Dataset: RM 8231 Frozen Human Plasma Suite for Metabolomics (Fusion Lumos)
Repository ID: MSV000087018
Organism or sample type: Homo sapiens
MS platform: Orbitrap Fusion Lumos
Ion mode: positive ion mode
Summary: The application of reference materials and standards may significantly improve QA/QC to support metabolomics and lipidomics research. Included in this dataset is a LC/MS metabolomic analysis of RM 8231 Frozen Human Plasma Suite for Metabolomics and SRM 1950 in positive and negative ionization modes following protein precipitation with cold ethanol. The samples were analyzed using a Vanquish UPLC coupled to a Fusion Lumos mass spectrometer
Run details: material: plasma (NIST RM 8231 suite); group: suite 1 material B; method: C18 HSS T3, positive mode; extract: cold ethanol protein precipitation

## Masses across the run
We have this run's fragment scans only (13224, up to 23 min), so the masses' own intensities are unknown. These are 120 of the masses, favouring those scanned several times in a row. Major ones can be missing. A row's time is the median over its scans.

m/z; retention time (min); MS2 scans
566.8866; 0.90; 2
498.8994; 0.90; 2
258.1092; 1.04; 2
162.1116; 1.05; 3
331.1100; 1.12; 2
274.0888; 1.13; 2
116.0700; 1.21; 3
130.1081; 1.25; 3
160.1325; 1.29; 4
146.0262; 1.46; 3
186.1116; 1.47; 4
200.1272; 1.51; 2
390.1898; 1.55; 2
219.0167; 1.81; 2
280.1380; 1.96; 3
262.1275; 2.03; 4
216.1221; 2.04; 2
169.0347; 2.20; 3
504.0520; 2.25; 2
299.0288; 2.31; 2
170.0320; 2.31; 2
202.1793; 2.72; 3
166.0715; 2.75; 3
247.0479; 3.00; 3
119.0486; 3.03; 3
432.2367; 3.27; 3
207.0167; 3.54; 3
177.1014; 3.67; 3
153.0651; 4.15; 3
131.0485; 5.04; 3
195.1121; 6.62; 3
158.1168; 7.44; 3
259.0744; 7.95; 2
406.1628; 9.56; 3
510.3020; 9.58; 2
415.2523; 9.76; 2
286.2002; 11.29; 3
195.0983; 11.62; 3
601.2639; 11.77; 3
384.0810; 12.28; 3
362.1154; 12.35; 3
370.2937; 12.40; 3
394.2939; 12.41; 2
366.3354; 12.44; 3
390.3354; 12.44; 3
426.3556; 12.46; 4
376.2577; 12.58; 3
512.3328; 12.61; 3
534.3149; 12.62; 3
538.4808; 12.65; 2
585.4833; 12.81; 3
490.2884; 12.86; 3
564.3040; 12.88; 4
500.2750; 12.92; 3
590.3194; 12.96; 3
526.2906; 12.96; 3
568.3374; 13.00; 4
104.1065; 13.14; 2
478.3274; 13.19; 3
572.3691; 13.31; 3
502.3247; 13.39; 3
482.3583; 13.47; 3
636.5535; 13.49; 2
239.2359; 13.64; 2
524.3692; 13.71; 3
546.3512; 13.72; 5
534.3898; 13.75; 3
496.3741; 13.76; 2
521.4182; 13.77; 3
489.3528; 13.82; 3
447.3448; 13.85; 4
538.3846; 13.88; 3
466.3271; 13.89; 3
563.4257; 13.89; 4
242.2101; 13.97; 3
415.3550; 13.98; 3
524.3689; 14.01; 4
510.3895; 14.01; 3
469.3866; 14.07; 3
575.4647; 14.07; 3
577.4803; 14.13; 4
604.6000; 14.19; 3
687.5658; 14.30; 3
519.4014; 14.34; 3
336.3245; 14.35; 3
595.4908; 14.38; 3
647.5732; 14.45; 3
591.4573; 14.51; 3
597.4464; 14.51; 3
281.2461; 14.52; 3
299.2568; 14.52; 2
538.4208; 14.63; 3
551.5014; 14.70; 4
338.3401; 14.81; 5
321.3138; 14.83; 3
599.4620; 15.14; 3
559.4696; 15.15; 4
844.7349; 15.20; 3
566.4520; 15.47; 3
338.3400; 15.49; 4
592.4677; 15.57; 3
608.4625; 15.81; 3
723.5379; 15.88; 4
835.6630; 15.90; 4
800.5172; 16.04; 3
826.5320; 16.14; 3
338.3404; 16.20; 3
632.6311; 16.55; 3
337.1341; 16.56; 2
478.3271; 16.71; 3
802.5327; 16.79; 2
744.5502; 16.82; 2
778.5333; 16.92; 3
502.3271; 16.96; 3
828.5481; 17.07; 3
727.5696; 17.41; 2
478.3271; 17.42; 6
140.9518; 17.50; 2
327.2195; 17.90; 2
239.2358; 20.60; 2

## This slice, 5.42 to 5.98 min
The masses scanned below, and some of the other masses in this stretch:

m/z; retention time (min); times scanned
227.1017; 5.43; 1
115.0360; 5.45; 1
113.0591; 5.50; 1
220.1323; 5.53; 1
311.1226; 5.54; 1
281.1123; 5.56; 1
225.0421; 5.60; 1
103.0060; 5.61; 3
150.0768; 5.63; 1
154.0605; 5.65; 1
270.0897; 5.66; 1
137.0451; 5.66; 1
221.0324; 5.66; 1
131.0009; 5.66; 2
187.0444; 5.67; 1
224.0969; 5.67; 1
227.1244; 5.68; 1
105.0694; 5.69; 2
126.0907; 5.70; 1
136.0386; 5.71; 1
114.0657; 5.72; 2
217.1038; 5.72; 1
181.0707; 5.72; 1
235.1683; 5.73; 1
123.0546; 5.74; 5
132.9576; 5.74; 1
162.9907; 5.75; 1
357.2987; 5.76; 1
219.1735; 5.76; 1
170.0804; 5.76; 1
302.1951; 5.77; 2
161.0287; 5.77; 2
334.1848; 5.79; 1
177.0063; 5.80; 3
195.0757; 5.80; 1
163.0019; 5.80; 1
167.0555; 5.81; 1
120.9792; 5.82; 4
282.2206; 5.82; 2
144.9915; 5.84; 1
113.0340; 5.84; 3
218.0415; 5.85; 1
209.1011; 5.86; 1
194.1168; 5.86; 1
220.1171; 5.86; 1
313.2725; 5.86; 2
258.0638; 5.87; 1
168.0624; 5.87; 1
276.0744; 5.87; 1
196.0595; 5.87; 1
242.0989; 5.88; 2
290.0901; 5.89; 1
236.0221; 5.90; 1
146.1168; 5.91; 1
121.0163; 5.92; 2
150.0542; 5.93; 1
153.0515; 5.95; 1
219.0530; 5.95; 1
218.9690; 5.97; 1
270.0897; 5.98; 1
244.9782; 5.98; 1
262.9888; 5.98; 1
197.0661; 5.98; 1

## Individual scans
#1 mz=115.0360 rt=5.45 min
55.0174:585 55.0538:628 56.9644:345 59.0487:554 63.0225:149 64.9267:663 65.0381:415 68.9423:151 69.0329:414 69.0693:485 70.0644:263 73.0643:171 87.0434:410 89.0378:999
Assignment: Low-mass fragments fit 59.0487 C3H7O+. No confident formula. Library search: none.

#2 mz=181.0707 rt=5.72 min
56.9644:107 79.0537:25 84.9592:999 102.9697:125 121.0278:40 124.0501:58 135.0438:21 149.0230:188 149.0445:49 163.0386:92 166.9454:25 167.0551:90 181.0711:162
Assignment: Ion formula probably C7H9N4O2+. A better scan would help confirm this. Some main peaks are unassigned, so the spectrum may be mixed.

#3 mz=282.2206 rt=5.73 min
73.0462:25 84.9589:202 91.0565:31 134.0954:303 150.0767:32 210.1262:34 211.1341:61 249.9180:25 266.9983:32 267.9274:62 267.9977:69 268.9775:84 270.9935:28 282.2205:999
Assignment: The ion is C20H28N+.

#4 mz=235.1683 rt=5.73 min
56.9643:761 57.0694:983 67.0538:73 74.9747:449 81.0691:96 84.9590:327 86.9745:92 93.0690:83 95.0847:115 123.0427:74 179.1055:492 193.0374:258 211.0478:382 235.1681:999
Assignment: [M+H]+ of C15H22O2; a weak lead is 3,5-Ditert-butyl-4-hydroxybenzaldehyde, CC(C)(C)c1cc(C=O)cc(C(C)(C)C)c1O or something close to it.

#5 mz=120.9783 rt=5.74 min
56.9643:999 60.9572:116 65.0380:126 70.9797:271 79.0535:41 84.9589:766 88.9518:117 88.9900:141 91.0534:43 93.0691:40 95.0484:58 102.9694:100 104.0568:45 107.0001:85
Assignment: Neutral losses: CH4O to 88.9518, C2H4O2 to 60.9572. No confident formula. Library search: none.

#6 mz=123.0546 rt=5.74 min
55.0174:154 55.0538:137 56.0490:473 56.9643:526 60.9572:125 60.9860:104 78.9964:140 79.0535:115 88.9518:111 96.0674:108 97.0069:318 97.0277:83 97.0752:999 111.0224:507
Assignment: The ion is C6H7N2O+. A better scan would help confirm this. Some main peaks are unassigned, so the spectrum may be mixed.

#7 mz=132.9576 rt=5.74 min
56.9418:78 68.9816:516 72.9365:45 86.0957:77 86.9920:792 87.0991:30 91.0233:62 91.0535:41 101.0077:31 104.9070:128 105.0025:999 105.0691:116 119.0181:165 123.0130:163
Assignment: No confident formula. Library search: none.

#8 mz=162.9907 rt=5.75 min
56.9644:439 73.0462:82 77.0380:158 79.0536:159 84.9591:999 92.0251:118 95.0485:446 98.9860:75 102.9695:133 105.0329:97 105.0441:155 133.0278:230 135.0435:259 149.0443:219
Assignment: Likely calcium adduct ion: CaC3H7O5+.

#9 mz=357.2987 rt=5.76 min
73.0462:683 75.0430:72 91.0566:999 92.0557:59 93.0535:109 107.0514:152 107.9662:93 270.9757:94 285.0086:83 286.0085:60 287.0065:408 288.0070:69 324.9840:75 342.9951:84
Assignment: Ion formula probably C21H41O4+. Some main peaks are unassigned, so the spectrum may be mixed.

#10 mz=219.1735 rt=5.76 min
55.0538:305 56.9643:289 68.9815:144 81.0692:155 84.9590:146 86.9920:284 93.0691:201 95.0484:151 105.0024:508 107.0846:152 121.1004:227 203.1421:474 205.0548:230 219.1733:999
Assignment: Likely formula C15H22O ([M+H]+, ion C15H23O+).
Peak assignments:
m/z 55.0538 C4H7+
m/z 81.0692 C6H9+
m/z 93.0691 C7H9+
m/z 95.0484 C6H7O+
m/z 107.0846 C8H11+
m/z 121.1004 C9H13+ (loss of C6H10O)
m/z 203.1421 C14H19O+ (loss of CH4)
m/z 219.1733 precursor

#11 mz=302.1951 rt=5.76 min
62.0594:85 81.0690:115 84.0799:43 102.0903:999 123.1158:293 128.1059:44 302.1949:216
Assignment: Tentatively CC1(C)CC(OC(=O)CCC(=O)O)CC(C)(C)N1CCO (C15H27NO5, [M+H]+).
Peak assignments:
m/z 62.0594 C2H8NO+
m/z 81.0690 C6H9+
m/z 84.0799 C5H10N+
m/z 102.0903 C5H12NO+
m/z 123.1158 C9H15+
m/z 128.1059 C7H14NO+
m/z 302.1949 precursor
Candidates for C15H27NO5 [M+H]+, with the chance of each:
0.65 CC1(C)CC(OC(=O)CCC(=O)O)CC(C)(C)N1CCO
0.05 CC1(C)CC(O)CC(C)(C)N1CCOC(=O)CCC(=O)O
0.04 CCON1C(C)(C)CC(OC(=O)CCC(=O)O)CC1(C)C
0.03 CC(O)N1C(C)(C)CC(OC(=O)CCC(=O)O)CC1(C)C
0.23 none of these

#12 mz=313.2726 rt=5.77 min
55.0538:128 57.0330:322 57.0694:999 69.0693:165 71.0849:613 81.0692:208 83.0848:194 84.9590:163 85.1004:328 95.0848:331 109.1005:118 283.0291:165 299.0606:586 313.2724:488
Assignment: Tentatively the lipid MG 16:0 (C19H38O4, [M+H-H2O]+).
Peak assignments:
m/z 55.0538 C4H7+
m/z 57.0330 C3H5O+
m/z 57.0694 C4H9+
m/z 69.0693 C5H9+
m/z 71.0849 C5H11+
m/z 81.0692 C6H9+
m/z 83.0848 C6H11+
m/z 85.1004 C6H13+
m/z 95.0848 C7H11+
m/z 109.1005 C8H13+
m/z 313.2724 precursor

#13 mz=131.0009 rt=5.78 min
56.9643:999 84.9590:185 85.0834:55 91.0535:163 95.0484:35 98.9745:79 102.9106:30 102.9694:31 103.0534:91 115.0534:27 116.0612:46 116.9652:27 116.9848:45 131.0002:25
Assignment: Likely calcium adduct ion: CaC3H7O3+.

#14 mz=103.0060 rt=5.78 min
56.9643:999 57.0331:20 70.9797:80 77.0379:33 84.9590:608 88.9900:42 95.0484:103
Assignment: Likely inorganic or metal-containing ion.

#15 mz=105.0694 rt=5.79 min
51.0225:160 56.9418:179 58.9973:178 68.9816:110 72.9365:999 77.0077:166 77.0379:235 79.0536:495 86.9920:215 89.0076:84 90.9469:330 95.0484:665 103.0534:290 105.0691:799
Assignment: Ion formula probably C8H9+. Possibly formed in the source.

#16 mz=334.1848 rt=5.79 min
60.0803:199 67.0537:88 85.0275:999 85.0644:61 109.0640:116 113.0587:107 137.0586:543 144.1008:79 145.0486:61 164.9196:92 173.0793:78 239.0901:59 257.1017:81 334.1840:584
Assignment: Tentatively the lipid CAR 8:1;O3 (C15H27NO7, [M+H]+).
Peak assignments:
m/z 60.0803 C3H10N+
m/z 67.0537 C5H7+
m/z 85.0275 C4H5O2+
m/z 85.0644 C5H9O+
m/z 109.0640 C7H9O+
m/z 113.0587 C6H9O2+
m/z 137.0586 C8H9O2+
m/z 144.1008 C7H14NO2+
m/z 145.0486 C6H9O4+
m/z 173.0793 C8H13O4+
m/z 239.0901 C12H15O5+
m/z 334.1840 precursor

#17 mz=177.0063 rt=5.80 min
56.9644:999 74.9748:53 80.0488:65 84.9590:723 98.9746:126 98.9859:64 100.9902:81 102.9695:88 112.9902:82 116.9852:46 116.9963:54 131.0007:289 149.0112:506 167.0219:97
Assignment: Likely calcium adduct ion: CaC4H9O5+.

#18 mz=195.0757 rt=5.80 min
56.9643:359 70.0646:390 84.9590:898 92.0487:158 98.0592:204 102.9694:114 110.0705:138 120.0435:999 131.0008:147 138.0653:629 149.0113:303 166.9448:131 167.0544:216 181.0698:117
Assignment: Likely formula C9H10N2O3 ([M+H]+, ion C9H11N2O3+).

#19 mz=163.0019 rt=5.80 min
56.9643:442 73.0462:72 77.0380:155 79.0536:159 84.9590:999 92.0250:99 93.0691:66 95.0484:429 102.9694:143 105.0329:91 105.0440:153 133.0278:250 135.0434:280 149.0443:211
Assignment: Likely calcium adduct ion: CaC2H7N2O4+.

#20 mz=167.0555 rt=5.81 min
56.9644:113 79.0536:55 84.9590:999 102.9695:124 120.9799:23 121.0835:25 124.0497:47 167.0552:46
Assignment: Ion formula probably C6H7N4O2+. Some main peaks are unassigned, so the spectrum may be mixed.

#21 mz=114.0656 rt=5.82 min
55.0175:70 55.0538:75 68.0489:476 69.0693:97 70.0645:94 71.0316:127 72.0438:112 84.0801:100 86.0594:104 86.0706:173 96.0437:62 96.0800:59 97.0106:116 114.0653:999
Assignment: Likely formula C4H7N3O ([M+H]+, ion C4H8N3O+).

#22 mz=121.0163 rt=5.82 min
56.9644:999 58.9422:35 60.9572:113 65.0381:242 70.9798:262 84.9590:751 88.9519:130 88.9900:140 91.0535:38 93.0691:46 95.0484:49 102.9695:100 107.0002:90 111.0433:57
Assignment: Likely calcium adduct ion: CaC2H9O3+.

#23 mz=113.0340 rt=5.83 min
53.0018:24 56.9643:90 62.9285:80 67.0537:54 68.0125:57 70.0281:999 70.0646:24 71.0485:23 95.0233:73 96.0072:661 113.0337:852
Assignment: Tentatively Uracil, O=c1cc[nH]c(=O)[nH]1 (C4H4N2O2, [M+H]+). Likely class: Diazines.
Peak assignments:
m/z 68.0125 C3H2NO+ (loss of CH3NO)
m/z 70.0281 C3H4NO+ (loss of HNCO)
m/z 95.0233 C4H3N2O+ (loss of H2O)
m/z 96.0072 C4H2NO2+ (loss of NH3)
m/z 113.0337 precursor
Candidates for C4H4N2O2 [M+H]+, with the chance of each:
0.61 Uracil, O=c1cc[nH]c(=O)[nH]1
0.39 none of these

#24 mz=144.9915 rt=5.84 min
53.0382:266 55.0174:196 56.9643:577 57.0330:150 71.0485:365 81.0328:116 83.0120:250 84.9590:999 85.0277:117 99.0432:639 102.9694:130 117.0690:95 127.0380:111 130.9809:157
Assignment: Low-mass fragments fit 83.0120 C4H3O2+. No confident formula. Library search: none.

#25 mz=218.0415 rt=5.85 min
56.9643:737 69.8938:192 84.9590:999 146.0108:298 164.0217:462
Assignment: Ion formula probably C9H9NNaO4+. This ion alone may not settle the call.

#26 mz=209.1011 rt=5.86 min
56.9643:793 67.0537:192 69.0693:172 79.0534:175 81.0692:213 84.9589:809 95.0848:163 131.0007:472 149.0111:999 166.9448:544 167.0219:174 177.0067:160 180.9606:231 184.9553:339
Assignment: The ion is C8H17O6+. A better scan would help confirm this. Some main peaks are unassigned, so the spectrum may be mixed.

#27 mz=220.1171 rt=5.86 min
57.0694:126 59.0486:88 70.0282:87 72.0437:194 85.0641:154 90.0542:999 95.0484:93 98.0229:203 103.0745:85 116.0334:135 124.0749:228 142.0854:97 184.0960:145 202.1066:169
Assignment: Putatively pantothenic acid (C9H17NO5, [M+H]+): CC(C)(CO)C(O)C(=O)NCCC(=O)O. Class: Organic oxygen compounds / Organooxygen compounds.
Peak assignments:
m/z 57.0694 C4H9+
m/z 59.0486 C3H7O+
m/z 70.0282 C3H4NO+
m/z 72.0437 C3H6NO+
m/z 85.0641 C5H9O+
m/z 90.0542 C3H8NO2+
m/z 95.0484 C6H7O+
m/z 98.0229 C4H4NO2+
m/z 103.0745 C5H11O2+
m/z 116.0334 C4H6NO3+
m/z 124.0749 C7H10NO+
m/z 142.0854 C7H12NO2+ (loss of C2H6O3)
m/z 184.0960 C9H14NO3+ (loss of 2 H2O)
m/z 202.1066 C9H16NO4+ (loss of H2O)

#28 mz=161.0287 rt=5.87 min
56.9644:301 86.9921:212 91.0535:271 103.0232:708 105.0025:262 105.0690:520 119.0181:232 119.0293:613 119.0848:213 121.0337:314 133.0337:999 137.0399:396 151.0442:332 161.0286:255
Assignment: Neutral losses: CO to 133.0337, C2H2O to 119.0181. No confident formula. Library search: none.

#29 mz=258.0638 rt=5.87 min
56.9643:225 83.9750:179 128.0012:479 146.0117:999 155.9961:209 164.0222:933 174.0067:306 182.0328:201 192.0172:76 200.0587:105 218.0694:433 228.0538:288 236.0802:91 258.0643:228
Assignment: Likely calcium adduct ion: CaC9H16NO5+.

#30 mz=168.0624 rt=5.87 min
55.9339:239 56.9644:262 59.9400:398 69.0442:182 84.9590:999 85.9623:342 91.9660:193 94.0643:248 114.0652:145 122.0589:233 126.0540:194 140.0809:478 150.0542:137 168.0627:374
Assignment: Ion formula probably C6H11NNaO3+. A better scan would help confirm this. Some main peaks are unassigned, so the spectrum may be mixed.

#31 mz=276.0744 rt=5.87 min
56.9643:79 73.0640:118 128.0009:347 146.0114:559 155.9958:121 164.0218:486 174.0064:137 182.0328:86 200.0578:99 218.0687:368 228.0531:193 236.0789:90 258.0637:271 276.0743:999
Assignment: Likely calcium adduct ion: CaC9H18NO6+.

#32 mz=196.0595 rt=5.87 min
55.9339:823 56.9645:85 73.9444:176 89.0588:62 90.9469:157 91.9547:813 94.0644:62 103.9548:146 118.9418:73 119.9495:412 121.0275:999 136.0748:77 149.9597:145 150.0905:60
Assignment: The ion is C9H10NO4+. Some main peaks are unassigned, so the spectrum may be mixed.

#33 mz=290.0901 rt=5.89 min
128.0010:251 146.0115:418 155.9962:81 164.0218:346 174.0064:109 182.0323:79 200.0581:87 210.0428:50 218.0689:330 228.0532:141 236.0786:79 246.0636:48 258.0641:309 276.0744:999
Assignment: Likely metal adduct ion.

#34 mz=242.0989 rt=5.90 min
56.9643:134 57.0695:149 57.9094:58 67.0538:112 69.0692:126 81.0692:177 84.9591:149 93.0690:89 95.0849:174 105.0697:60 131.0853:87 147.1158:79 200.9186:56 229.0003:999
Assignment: Elutes with scan 27, and the two masses fit one molecule, C9H17NO5, as [M+H]+ there and [M+Na]+ here. That would make the ion C9H17NNaO5+.

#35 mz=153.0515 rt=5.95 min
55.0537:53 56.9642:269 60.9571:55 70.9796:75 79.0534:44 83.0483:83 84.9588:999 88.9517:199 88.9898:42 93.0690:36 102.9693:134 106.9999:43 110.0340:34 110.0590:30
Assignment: Ion formula probably C6H10NaO3+. Some main peaks are unassigned, so the spectrum may be mixed.

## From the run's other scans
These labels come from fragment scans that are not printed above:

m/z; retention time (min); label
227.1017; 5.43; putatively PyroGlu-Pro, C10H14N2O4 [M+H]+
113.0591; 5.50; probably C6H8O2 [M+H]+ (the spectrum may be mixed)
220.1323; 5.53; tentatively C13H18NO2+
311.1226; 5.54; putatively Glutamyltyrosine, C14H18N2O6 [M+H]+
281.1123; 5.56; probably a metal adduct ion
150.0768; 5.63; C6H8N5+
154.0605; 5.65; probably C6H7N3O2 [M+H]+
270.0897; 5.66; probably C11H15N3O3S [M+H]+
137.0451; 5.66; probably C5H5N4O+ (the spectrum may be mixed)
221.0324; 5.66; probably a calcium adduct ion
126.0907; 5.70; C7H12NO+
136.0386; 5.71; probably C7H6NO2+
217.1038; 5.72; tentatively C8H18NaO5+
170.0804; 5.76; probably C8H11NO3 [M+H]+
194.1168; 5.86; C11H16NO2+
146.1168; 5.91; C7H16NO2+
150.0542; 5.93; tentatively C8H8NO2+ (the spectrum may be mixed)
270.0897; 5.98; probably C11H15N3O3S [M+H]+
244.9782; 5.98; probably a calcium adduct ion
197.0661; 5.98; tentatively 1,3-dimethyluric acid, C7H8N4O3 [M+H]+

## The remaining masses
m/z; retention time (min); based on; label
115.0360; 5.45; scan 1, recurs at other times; no label (perhaps background, or a peak's tail)
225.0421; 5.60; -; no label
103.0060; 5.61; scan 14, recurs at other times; probably an inorganic or metal-containing ion (perhaps background, or a peak's tail)
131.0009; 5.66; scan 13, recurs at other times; probably a calcium adduct ion (perhaps background, or a peak's tail)
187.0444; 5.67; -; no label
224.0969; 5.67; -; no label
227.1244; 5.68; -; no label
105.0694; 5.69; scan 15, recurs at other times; tentatively C8H9+ (perhaps background, or a peak's tail)
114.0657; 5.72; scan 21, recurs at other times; probably C4H7N3O [M+H]+ (perhaps background, or a peak's tail)
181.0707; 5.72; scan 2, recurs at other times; tentatively C7H9N4O2+ (the spectrum may be mixed) (perhaps background, or a peak's tail)
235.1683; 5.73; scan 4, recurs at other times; tentatively 3,5-Ditert-butyl-4-hydroxybenzaldehyde or an isomer, C15H22O2 [M+H]+, usually a lab contaminant (perhaps background, or a peak's tail)
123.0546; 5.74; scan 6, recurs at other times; probably C6H7N2O+ (the spectrum may be mixed) (perhaps background, or a peak's tail)
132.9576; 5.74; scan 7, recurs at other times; no label (perhaps background, or a peak's tail)
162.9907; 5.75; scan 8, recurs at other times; probably a calcium adduct ion (perhaps background, or a peak's tail)
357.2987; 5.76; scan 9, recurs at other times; tentatively C21H41O4+ (the spectrum may be mixed) (perhaps background, or a peak's tail)
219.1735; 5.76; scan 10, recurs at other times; probably C15H22O [M+H]+ (perhaps background, or a peak's tail)
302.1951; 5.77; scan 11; tentatively CC1(C)CC(OC(=O)CCC(=O)O)CC(C)(C)N1CCO, C15H27NO5 [M+H]+, usually a lab contaminant
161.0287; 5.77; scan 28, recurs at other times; no label (perhaps background, or a peak's tail)
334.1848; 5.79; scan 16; tentatively CAR 8:1;O3, C15H27NO7 [M+H]+
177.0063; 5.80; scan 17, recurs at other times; probably a calcium adduct ion (perhaps background, or a peak's tail)
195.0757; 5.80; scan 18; probably C9H10N2O3 [M+H]+
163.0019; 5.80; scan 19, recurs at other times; probably a calcium adduct ion (perhaps background, or a peak's tail)
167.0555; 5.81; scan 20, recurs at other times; tentatively C6H7N4O2+ (the spectrum may be mixed) (perhaps background, or a peak's tail)
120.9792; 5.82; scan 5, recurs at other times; no label (perhaps background, or a peak's tail)
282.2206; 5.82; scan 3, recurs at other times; probably C20H28N+ (perhaps background, or a peak's tail)
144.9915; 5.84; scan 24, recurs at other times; no label (perhaps background, or a peak's tail)
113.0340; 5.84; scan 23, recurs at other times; tentatively Uracil, C4H4N2O2 [M+H]+ (perhaps background, or a peak's tail)
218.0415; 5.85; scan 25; tentatively C9H9NNaO4+
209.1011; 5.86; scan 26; probably C8H17O6+ (the spectrum may be mixed)
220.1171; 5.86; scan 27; putatively pantothenic acid, C9H17NO5 [M+H]+
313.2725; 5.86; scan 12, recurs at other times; tentatively MG 16:0, C19H38O4 [M+H-H2O]+ (perhaps background, or a peak's tail)
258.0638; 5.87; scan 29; probably a calcium adduct ion
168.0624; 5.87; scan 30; tentatively C6H11NNaO3+ (the spectrum may be mixed)
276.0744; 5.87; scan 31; probably a calcium adduct ion
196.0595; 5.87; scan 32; probably C9H10NO4+ (the spectrum may be mixed)
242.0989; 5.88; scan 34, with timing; probably [M+Na]+ of the molecule that gives 220.1171 (putatively pantothenic acid)
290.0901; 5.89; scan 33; probably a metal adduct ion
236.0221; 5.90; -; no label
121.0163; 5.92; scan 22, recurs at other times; probably a calcium adduct ion (perhaps background, or a peak's tail)
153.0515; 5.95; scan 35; tentatively C6H10NaO3+ (the spectrum may be mixed)
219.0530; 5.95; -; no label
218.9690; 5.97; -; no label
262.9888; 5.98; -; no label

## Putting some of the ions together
- At 5.86 min, 2 masses probably come from one molecule, putatively pantothenic acid (C9H17NO5): 220.1171 [M+H]+ and 242.0989 [M+Na]+.